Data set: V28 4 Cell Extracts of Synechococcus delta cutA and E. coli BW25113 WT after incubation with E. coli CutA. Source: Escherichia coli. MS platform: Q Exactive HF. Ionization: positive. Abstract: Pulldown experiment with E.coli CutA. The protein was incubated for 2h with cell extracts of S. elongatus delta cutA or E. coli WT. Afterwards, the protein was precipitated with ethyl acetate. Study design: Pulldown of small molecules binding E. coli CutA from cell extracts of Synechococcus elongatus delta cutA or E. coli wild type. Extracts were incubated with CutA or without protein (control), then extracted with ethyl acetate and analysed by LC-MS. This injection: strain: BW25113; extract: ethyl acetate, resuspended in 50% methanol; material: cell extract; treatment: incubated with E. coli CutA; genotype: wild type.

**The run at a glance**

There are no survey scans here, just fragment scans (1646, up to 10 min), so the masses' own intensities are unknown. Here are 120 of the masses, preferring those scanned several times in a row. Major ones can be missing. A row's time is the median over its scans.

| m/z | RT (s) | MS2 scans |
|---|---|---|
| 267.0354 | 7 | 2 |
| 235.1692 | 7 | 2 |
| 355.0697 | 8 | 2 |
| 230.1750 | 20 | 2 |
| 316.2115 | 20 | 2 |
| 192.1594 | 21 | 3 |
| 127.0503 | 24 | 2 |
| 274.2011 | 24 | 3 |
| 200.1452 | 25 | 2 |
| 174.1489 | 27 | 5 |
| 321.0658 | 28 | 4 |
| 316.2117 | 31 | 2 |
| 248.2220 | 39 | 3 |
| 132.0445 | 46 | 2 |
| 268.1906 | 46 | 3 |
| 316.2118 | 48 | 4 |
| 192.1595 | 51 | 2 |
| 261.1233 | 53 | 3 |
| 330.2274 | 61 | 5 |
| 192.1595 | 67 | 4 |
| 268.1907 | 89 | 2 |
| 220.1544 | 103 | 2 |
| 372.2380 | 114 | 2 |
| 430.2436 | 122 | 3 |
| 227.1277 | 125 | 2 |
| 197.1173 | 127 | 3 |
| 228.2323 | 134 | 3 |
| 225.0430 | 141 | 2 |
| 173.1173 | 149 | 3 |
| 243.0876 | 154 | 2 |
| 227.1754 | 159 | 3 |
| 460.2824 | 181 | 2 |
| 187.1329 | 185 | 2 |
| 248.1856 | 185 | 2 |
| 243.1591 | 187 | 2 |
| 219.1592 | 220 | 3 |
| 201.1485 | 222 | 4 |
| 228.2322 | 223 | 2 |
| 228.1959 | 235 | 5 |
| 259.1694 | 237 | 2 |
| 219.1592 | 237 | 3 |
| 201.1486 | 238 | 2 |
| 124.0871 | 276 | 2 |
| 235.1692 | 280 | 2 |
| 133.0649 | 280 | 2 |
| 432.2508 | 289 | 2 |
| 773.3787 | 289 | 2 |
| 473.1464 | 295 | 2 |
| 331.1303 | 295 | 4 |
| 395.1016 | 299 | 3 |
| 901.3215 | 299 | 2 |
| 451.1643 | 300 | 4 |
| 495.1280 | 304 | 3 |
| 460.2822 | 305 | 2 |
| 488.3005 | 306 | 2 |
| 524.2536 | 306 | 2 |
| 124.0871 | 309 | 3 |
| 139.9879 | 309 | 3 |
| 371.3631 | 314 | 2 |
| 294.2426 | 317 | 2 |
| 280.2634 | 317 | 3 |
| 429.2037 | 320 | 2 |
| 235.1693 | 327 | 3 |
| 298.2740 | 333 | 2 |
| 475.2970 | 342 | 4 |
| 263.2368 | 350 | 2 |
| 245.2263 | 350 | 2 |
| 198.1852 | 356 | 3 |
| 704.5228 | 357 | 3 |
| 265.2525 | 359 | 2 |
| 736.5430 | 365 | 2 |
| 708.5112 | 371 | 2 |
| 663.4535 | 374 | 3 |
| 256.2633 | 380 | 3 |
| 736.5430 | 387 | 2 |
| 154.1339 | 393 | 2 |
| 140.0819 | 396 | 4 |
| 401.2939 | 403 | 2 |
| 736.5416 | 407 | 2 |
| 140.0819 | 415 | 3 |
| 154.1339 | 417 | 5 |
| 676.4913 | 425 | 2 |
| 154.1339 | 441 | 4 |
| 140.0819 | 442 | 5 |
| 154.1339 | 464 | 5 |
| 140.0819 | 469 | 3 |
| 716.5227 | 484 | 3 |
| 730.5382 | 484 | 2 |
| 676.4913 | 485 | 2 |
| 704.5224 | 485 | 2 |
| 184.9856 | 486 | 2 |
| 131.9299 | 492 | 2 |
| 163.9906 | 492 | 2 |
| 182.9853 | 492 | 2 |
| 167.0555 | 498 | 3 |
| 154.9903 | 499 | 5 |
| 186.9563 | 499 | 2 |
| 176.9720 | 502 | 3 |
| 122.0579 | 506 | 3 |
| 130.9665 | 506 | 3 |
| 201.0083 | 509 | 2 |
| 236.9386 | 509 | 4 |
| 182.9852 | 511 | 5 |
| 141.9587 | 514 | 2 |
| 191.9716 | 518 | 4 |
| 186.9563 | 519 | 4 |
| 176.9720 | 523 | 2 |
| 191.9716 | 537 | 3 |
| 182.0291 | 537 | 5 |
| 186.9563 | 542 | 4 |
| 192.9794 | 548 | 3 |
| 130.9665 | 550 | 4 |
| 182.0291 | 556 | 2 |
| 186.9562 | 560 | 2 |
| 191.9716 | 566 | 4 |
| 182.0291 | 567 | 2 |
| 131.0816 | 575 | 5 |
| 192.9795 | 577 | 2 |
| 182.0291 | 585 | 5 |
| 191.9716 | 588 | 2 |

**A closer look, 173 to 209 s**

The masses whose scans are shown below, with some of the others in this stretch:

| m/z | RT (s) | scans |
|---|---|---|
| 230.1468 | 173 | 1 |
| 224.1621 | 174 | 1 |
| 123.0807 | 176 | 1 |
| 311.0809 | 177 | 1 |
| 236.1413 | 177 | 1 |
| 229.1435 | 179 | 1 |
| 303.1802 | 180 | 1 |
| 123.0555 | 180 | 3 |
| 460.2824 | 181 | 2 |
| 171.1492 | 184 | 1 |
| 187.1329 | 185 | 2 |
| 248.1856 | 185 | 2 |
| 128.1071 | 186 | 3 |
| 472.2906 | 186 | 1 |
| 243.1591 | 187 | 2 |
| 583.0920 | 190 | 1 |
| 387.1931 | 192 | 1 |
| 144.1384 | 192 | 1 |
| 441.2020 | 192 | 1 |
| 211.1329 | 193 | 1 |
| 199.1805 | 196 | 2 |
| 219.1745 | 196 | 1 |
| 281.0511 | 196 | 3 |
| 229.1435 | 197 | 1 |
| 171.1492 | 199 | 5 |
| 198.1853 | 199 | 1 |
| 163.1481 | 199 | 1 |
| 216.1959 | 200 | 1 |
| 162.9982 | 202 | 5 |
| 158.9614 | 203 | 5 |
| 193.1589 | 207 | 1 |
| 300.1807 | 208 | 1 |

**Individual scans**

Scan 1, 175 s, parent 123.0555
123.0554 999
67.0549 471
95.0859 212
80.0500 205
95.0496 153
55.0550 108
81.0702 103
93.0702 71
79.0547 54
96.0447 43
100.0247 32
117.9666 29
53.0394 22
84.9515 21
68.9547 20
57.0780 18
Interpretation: Likely Nicotinamide, NC(=O)c1cccnc1 (C6H6N2O, [M+H]+). Class: Pyridines and derivatives.
Peak formulas, by exact mass: 53.0394 = C4H5+ loss of C2H2N2O; 55.0550 = C4H7+ loss of C2N2O; 67.0549 = C5H7+ loss of CN2O; 80.0500 = C5H6N+ loss of HNCO; 96.0447 = C5H6NO+ loss of HCN; 123.0554 = C6H7N2O+ precursor
Structure candidates for C6H6N2O [M+H]+, most likely first: Nicotinamide, NC(=O)c1cccnc1 0.78; other 0.22

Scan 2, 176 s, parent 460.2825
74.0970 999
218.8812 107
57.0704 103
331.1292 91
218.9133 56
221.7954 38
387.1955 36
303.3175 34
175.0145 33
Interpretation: By mass alone: 74.0970 C4H12N+, 57.0704 C4H9+. Formula: undetermined. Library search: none.

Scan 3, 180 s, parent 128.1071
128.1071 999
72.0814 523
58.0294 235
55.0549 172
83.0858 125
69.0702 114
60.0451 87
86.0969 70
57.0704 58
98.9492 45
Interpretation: The ion is C7H14NO+.
Peak formulas, by exact mass: 55.0549 = C4H7+ loss of C3H7NO; 57.0704 = C4H9+ loss of C3H5NO; 58.0294 = C2H4NO+ loss of C5H10; 60.0451 = C2H6NO+ loss of C5H8; 69.0702 = C5H9+ loss of C2H5NO; 72.0814 = C4H10N+ loss of C3H4O; 83.0858 = C6H11+ loss of CH3NO; 86.0969 = C5H12N+ loss of C2H2O; 128.1071 = C7H14NO+ precursor

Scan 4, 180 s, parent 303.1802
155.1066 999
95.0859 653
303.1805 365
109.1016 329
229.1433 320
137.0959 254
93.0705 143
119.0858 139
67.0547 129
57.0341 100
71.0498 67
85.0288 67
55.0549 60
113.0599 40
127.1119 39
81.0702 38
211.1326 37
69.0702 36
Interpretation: C15H27O6+; most likely C15H26O6 as [M+H]+. No structure assigned.
Peak formulas, by exact mass: 55.0549 = C4H7+; 57.0341 = C3H5O+; 67.0547 = C5H7+; 71.0498 = C4H7O+; 85.0288 = C4H5O2+; 93.0705 = C7H9+; 95.0859 = C7H11+; 109.1016 = C8H13+; 113.0599 = C6H9O2+; 119.0858 = C9H11+; 137.0959 = C9H13O+; 155.1066 = C9H15O2+; 229.1433 = C12H21O4+ loss of C3H6O2; 303.1805 = C15H27O6+ precursor

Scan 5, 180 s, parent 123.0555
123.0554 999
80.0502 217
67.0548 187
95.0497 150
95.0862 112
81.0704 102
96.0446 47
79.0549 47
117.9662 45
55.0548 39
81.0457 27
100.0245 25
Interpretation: C6H7N2O+; most likely C6H6N2O as [M+H]+. No structure assigned. Class: Pyridines and derivatives.
Peak formulas, by exact mass: 55.0548 = C4H7+ loss of C2N2O; 67.0548 = C5H7+ loss of CN2O; 80.0502 = C5H6N+ loss of HNCO; 81.0457 = C4H5N2+ loss of C2H2O; 96.0446 = C5H6NO+ loss of HCN; 123.0554 = C6H7N2O+ precursor
Structure candidates for C6H6N2O [M+H]+, most likely first: Nicotinamide, NC(=O)c1cccnc1 0.48; Isonicotinamide, NC(=O)c1ccncc1 0.09; other 0.43

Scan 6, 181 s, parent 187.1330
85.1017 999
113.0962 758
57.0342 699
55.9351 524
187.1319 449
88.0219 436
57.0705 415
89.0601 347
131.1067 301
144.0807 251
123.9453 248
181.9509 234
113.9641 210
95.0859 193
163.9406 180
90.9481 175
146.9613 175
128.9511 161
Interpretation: The ion is C10H19O3+.
Peak formulas, by exact mass: 57.0342 = C3H5O+; 57.0705 = C4H9+; 85.1017 = C6H13+; 89.0601 = C4H9O2+ loss of C6H10O; 95.0859 = C7H11+ loss of C3H8O3; 113.0962 = C7H13O+ loss of C3H6O2; 131.1067 = C7H15O2+ loss of C3H4O; 187.1319 = C10H19O3+ precursor
Structure candidates, most likely first: [(2R)-2,3-dihydroxypropyl] heptanoate, CCCCCCC(=O)OCC(O)CO as [M+H-H2O]+ 0.21; oxiran-2-ylmethyl heptanoate, CCCCCCC(=O)OCC1CO1 as [M+H]+ (in silico) 0.04; other 0.75

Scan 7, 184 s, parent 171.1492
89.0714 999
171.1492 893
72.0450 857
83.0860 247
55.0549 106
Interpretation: C9H19N2O+; most likely C9H18N2O as [M+H]+. No structure assigned.
Peak formulas, by exact mass: 55.0549 = C4H7+; 72.0450 = C3H6NO+ loss of C6H13N; 83.0860 = C6H11+ loss of C3H8N2O; 89.0714 = C3H9N2O+ loss of C6H10; 171.1492 = C9H19N2O+ precursor
Structure candidates for C9H18N2O [M+H]+, most likely first: 3-Cyclohexyl-1,1-dimethylurea, CN(C)C(=O)NC1CCCCC1 0.28; other 0.72

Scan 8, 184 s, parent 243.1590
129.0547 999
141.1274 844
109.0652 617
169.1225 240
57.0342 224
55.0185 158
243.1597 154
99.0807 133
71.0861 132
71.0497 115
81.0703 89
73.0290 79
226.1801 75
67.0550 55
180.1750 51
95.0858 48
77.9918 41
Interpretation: C13H23O4+; most likely C13H22O4 as [M+H]+. No structure assigned.
Peak formulas, by exact mass: 55.0185 = C3H3O+; 57.0342 = C3H5O+; 67.0550 = C5H7+; 71.0497 = C4H7O+; 71.0861 = C5H11+; 73.0290 = C3H5O2+; 81.0703 = C6H9+; 95.0858 = C7H11+; 99.0807 = C6H11O+; 109.0652 = C7H9O+; 129.0547 = C6H9O3+; 141.1274 = C9H17O+; 169.1225 = C10H17O2+ loss of C3H6O2; 243.1597 = C13H23O4+ precursor

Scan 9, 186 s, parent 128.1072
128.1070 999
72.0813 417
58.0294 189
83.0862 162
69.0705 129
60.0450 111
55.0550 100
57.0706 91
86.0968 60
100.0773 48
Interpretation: The ion is C7H14NO+.
Peak formulas, by exact mass: 55.0550 = C4H7+ loss of C3H7NO; 57.0706 = C4H9+ loss of C3H5NO; 58.0294 = C2H4NO+ loss of C5H10; 60.0450 = C2H6NO+ loss of C5H8; 69.0705 = C5H9+ loss of C2H5NO; 72.0813 = C4H10N+ loss of C3H4O; 83.0862 = C6H11+ loss of CH3NO; 86.0968 = C5H12N+ loss of C2H2O; 128.1070 = C7H14NO+ precursor

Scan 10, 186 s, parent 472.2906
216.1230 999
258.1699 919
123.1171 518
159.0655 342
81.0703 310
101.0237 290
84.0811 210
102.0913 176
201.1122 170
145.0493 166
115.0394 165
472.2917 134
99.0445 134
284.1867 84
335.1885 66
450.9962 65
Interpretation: Ranked ion formulas (unconfirmed): C24H42NO8+ 0.90. If C24H42NO8+: fragment formulas: 284.1867 C15H26NO4+, 258.1699 C13H24NO4+, 216.1230 C10H18NO4+, 201.1122 C10H17O4+, 159.0655 C7H11O4+, 145.0493 C6H9O4+, 123.1171 C9H15+, 115.0394 C5H7O3+, 101.0237 C4H5O3+, 99.0445 C5H7O2+, 81.0703 C6H9+. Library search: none.

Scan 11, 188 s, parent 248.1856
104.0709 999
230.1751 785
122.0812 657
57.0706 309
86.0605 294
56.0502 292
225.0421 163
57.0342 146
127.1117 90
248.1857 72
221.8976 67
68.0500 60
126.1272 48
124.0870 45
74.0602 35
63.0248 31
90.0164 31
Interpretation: C12H26NO4+; most likely C12H25NO4 as [M+H]+. No structure assigned. Class: Fatty Acyls.
Peak formulas, by exact mass: 56.0502 = C3H6N+; 57.0342 = C3H5O+; 57.0706 = C4H9+; 68.0500 = C4H6N+; 86.0605 = C4H8NO+; 104.0709 = C4H10NO2+; 122.0812 = C4H12NO3+; 126.1272 = C8H16N+; 127.1117 = C8H15O+; 230.1751 = C12H24NO3+ loss of H2O; 248.1857 = C12H26NO4+ precursor
Structure candidates for C12H25NO4 [M+H]+, most likely first: N-[1,3-dihydroxy-2-(hydroxymethyl)propan-2-yl]octanamide, CCCCCCCC(=O)NC(CO)(CO)CO 0.61; other 0.39

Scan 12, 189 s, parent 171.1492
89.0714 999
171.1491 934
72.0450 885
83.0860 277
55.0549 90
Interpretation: C9H19N2O+; most likely C9H18N2O as [M+H]+. No structure assigned.
Peak formulas, by exact mass: 55.0549 = C4H7+; 72.0450 = C3H6NO+ loss of C6H13N; 83.0860 = C6H11+ loss of C3H8N2O; 89.0714 = C3H9N2O+ loss of C6H10; 171.1491 = C9H19N2O+ precursor
Structure candidates for C9H18N2O [M+H]+, most likely first: 3-Cyclohexyl-1,1-dimethylurea, CN(C)C(=O)NC1CCCCC1 0.28; other 0.72

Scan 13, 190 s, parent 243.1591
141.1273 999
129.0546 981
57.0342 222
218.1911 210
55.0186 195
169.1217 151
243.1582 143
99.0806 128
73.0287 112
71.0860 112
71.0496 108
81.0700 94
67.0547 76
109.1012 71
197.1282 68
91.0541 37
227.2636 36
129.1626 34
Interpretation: C13H23O4+; most likely C13H22O4 as [M+H]+. No structure assigned.
Peak formulas, by exact mass: 55.0186 = C3H3O+; 57.0342 = C3H5O+; 67.0547 = C5H7+; 71.0496 = C4H7O+; 71.0860 = C5H11+; 73.0287 = C3H5O2+; 81.0700 = C6H9+; 99.0806 = C6H11O+; 109.1012 = C8H13+; 129.0546 = C6H9O3+; 141.1273 = C9H17O+; 243.1582 = C13H23O4+ precursor

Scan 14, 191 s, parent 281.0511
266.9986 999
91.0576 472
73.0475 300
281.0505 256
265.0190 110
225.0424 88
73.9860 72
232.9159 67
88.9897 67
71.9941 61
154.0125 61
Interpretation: Likely siloxane background ion.

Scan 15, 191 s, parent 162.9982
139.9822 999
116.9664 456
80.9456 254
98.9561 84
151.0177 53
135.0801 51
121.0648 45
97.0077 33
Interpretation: Likely inorganic or metal-containing ion.

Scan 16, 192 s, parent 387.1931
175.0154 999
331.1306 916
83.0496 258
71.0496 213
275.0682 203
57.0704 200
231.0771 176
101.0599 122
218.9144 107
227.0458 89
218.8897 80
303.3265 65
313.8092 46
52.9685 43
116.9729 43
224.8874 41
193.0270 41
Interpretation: Tentative composition C21H27N2O5+.
Peak formulas, by exact mass: 57.0704 = C4H9+; 71.0496 = C4H7O+; 83.0496 = C5H7O+; 101.0599 = C5H9O2+; 227.0458 = C12H7N2O3+; 231.0771 = C12H11N2O3+; 331.1306 = C17H19N2O5+ loss of C4H8

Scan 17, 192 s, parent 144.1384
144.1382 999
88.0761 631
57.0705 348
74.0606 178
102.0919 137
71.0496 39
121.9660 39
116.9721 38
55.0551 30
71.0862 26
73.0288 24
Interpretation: C8H18NO+; most likely C8H17NO as [M+H]+. No structure assigned.
Peak formulas, by exact mass: 55.0551 = C4H7+ loss of C4H11NO; 57.0705 = C4H9+ loss of C4H9NO; 71.0496 = C4H7O+ loss of C4H11N; 71.0862 = C5H11+ loss of C3H7NO; 74.0606 = C3H8NO+ loss of C5H10; 88.0761 = C4H10NO+ loss of C4H8; 102.0919 = C5H12NO+ loss of C3H6; 144.1382 = C8H18NO+ precursor

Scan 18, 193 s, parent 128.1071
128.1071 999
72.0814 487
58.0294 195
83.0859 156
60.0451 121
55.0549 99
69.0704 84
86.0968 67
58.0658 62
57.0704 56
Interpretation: The ion is C7H14NO+.
Peak formulas, by exact mass: 55.0549 = C4H7+ loss of C3H7NO; 57.0704 = C4H9+ loss of C3H5NO; 58.0294 = C2H4NO+ loss of C5H10; 58.0658 = C3H8N+ loss of C4H6O; 60.0451 = C2H6NO+ loss of C5H8; 69.0704 = C5H9+ loss of C2H5NO; 72.0814 = C4H10N+ loss of C3H4O; 83.0859 = C6H11+ loss of CH3NO; 86.0968 = C5H12N+ loss of C2H2O; 128.1071 = C7H14NO+ precursor

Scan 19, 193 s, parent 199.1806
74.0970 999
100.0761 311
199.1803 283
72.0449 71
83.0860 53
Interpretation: C11H23N2O+; most likely C11H22N2O as [M+H]+. No structure assigned. Class: Organic carbonic acids and derivatives.
Peak formulas, by exact mass: 72.0449 = C3H6NO+; 74.0970 = C4H12N+; 83.0860 = C6H11+; 100.0761 = C5H10NO+ loss of C6H13N; 199.1803 = C11H23N2O+ precursor
Structure candidates for C11H22N2O [M+H]+, most likely first: 3-cyclohexyl-1,1-diethylurea, CCN(CC)C(=O)NC1CCCCC1 0.20; other 0.80

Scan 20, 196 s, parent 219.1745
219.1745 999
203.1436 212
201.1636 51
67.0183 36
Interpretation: C15H23O+; most likely C15H22O as [M+H]+. No structure assigned.
Peak formulas, by exact mass: 67.0183 = C4H3O+; 201.1636 = C15H21+ loss of H2O; 203.1436 = C14H19O+ loss of CH4; 219.1745 = C15H23O+ precursor
Structure candidates for C15H22O [M+H]+, most likely first: 2,2,3,4,5,6,7-heptamethyl-4H-1-benzofuran, CC1=C2OC(C)(C)C(C)=C2C(C)C(C)=C1C 0.12; 1-(3-methylbuta-1,3-dien-2-yloxy)adamantane, C=C(C)C(=C)OC12CC3CC(CC(C3)C1)C2 0.06; other 0.82

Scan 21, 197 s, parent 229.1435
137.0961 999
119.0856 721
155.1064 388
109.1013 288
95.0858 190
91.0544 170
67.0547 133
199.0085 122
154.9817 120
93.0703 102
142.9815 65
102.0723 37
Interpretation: C12H21O4+; most likely C12H20O4 as [M+H]+. No structure assigned.
Peak formulas, by exact mass: 67.0547 = C5H7+; 91.0544 = C7H7+; 93.0703 = C7H9+; 95.0858 = C7H11+; 109.1013 = C8H13+; 119.0856 = C9H11+; 137.0961 = C9H13O+ loss of C3H8O3; 155.1064 = C9H15O2+ loss of C3H6O2

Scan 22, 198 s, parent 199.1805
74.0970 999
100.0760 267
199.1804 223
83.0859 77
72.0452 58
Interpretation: C11H23N2O+; most likely C11H22N2O as [M+H]+. No structure assigned. Class: Organic carbonic acids and derivatives.
Peak formulas, by exact mass: 72.0452 = C3H6NO+; 74.0970 = C4H12N+; 83.0859 = C6H11+; 100.0760 = C5H10NO+ loss of C6H13N; 199.1804 = C11H23N2O+ precursor
Structure candidates for C11H22N2O [M+H]+, most likely first: 3-cyclohexyl-1,1-diethylurea, CCN(CC)C(=O)NC1CCCCC1 0.20; other 0.80

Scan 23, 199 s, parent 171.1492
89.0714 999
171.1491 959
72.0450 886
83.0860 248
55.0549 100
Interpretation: C9H19N2O+; most likely C9H18N2O as [M+H]+. No structure assigned.
Peak formulas, by exact mass: 55.0549 = C4H7+; 72.0450 = C3H6NO+ loss of C6H13N; 83.0860 = C6H11+ loss of C3H8N2O; 89.0714 = C3H9N2O+ loss of C6H10; 171.1491 = C9H19N2O+ precursor
Structure candidates for C9H18N2O [M+H]+, most likely first: 3-Cyclohexyl-1,1-dimethylurea, CN(C)C(=O)NC1CCCCC1 0.28; other 0.72

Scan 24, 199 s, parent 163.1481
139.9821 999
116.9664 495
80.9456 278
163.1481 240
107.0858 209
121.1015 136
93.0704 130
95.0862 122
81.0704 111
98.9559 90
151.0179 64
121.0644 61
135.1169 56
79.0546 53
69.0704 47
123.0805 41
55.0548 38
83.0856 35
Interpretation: The ion is C12H19+. Some main peaks are unassigned, so the spectrum may be mixed.

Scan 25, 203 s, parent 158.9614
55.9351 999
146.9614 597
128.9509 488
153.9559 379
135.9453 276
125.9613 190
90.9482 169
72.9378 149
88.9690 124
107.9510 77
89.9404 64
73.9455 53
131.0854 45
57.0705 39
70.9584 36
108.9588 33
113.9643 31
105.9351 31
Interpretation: Likely salt cluster ion.

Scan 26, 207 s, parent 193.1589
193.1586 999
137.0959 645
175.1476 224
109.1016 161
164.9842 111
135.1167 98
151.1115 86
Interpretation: C13H21O+; most likely C13H20O as [M+H]+. No structure assigned.
Peak formulas, by exact mass: 109.1016 = C8H13+ loss of C5H8O; 135.1167 = C10H15+ loss of C3H6O; 137.0959 = C9H13O+ loss of C4H8; 151.1115 = C10H15O+ loss of C3H6; 175.1476 = C13H19+ loss of H2O; 193.1586 = C13H21O+ precursor
Structure candidates for C13H20O [M+H]+, most likely first: beta-ionone, CC(=O)C=CC1=C(C)CCCC1(C)C 0.36; 3,5,5-trimethyl-6-(2-methylprop-1-enyl)cyclohex-3-en-1-one, CC(C)=CC1C(=O)CC(C)=CC1(C)C 0.04; other 0.60

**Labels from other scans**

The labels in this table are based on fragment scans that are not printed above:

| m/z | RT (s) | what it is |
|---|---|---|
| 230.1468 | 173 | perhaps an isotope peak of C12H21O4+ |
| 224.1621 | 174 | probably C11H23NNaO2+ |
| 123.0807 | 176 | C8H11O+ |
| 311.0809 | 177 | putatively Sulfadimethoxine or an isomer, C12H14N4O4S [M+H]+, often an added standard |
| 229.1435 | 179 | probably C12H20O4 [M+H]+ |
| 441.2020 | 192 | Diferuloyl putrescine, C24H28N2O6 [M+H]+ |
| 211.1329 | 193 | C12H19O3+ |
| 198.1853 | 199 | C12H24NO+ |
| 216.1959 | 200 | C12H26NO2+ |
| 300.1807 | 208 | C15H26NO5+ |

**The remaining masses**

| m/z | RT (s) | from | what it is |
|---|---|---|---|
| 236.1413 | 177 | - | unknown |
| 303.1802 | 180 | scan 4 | probably C15H26O6 [M+H]+ |
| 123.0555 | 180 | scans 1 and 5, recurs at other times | likely Nicotinamide, C6H6N2O [M+H]+ (perhaps background, or a peak's tail) |
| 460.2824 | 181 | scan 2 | unknown |
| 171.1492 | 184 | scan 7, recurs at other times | probably C9H18N2O [M+H]+ (perhaps background, or a peak's tail) |
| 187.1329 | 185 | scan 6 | C10H19O3+ |
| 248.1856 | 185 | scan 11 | probably C12H25NO4 [M+H]+ |
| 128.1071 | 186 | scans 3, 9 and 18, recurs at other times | C7H14NO+ (perhaps background, or a peak's tail) |
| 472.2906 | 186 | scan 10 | unknown |
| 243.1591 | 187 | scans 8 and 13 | probably C13H22O4 [M+H]+ |
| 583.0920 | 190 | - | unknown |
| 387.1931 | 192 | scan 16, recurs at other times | tentatively C21H27N2O5+ (perhaps background, or a peak's tail) |
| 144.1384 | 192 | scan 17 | probably C8H17NO [M+H]+ |
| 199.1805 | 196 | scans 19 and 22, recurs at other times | probably C11H22N2O [M+H]+ (perhaps background, or a peak's tail) |
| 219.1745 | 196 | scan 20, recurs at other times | probably C15H22O [M+H]+ (perhaps background, or a peak's tail) |
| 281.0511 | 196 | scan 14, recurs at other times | probably a siloxane background ion (perhaps background, or a peak's tail) |
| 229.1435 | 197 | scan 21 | probably C12H20O4 [M+H]+ |
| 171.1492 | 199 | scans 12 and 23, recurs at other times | probably C9H18N2O [M+H]+ (perhaps background, or a peak's tail) |
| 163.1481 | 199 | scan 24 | probably C12H19+ (the spectrum may be mixed) |
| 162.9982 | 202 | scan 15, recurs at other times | probably an inorganic or metal-containing ion (perhaps background, or a peak's tail) |
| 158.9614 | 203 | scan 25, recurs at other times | probably a salt cluster ion (perhaps background, or a peak's tail) |
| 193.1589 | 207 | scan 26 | probably C13H20O [M+H]+ |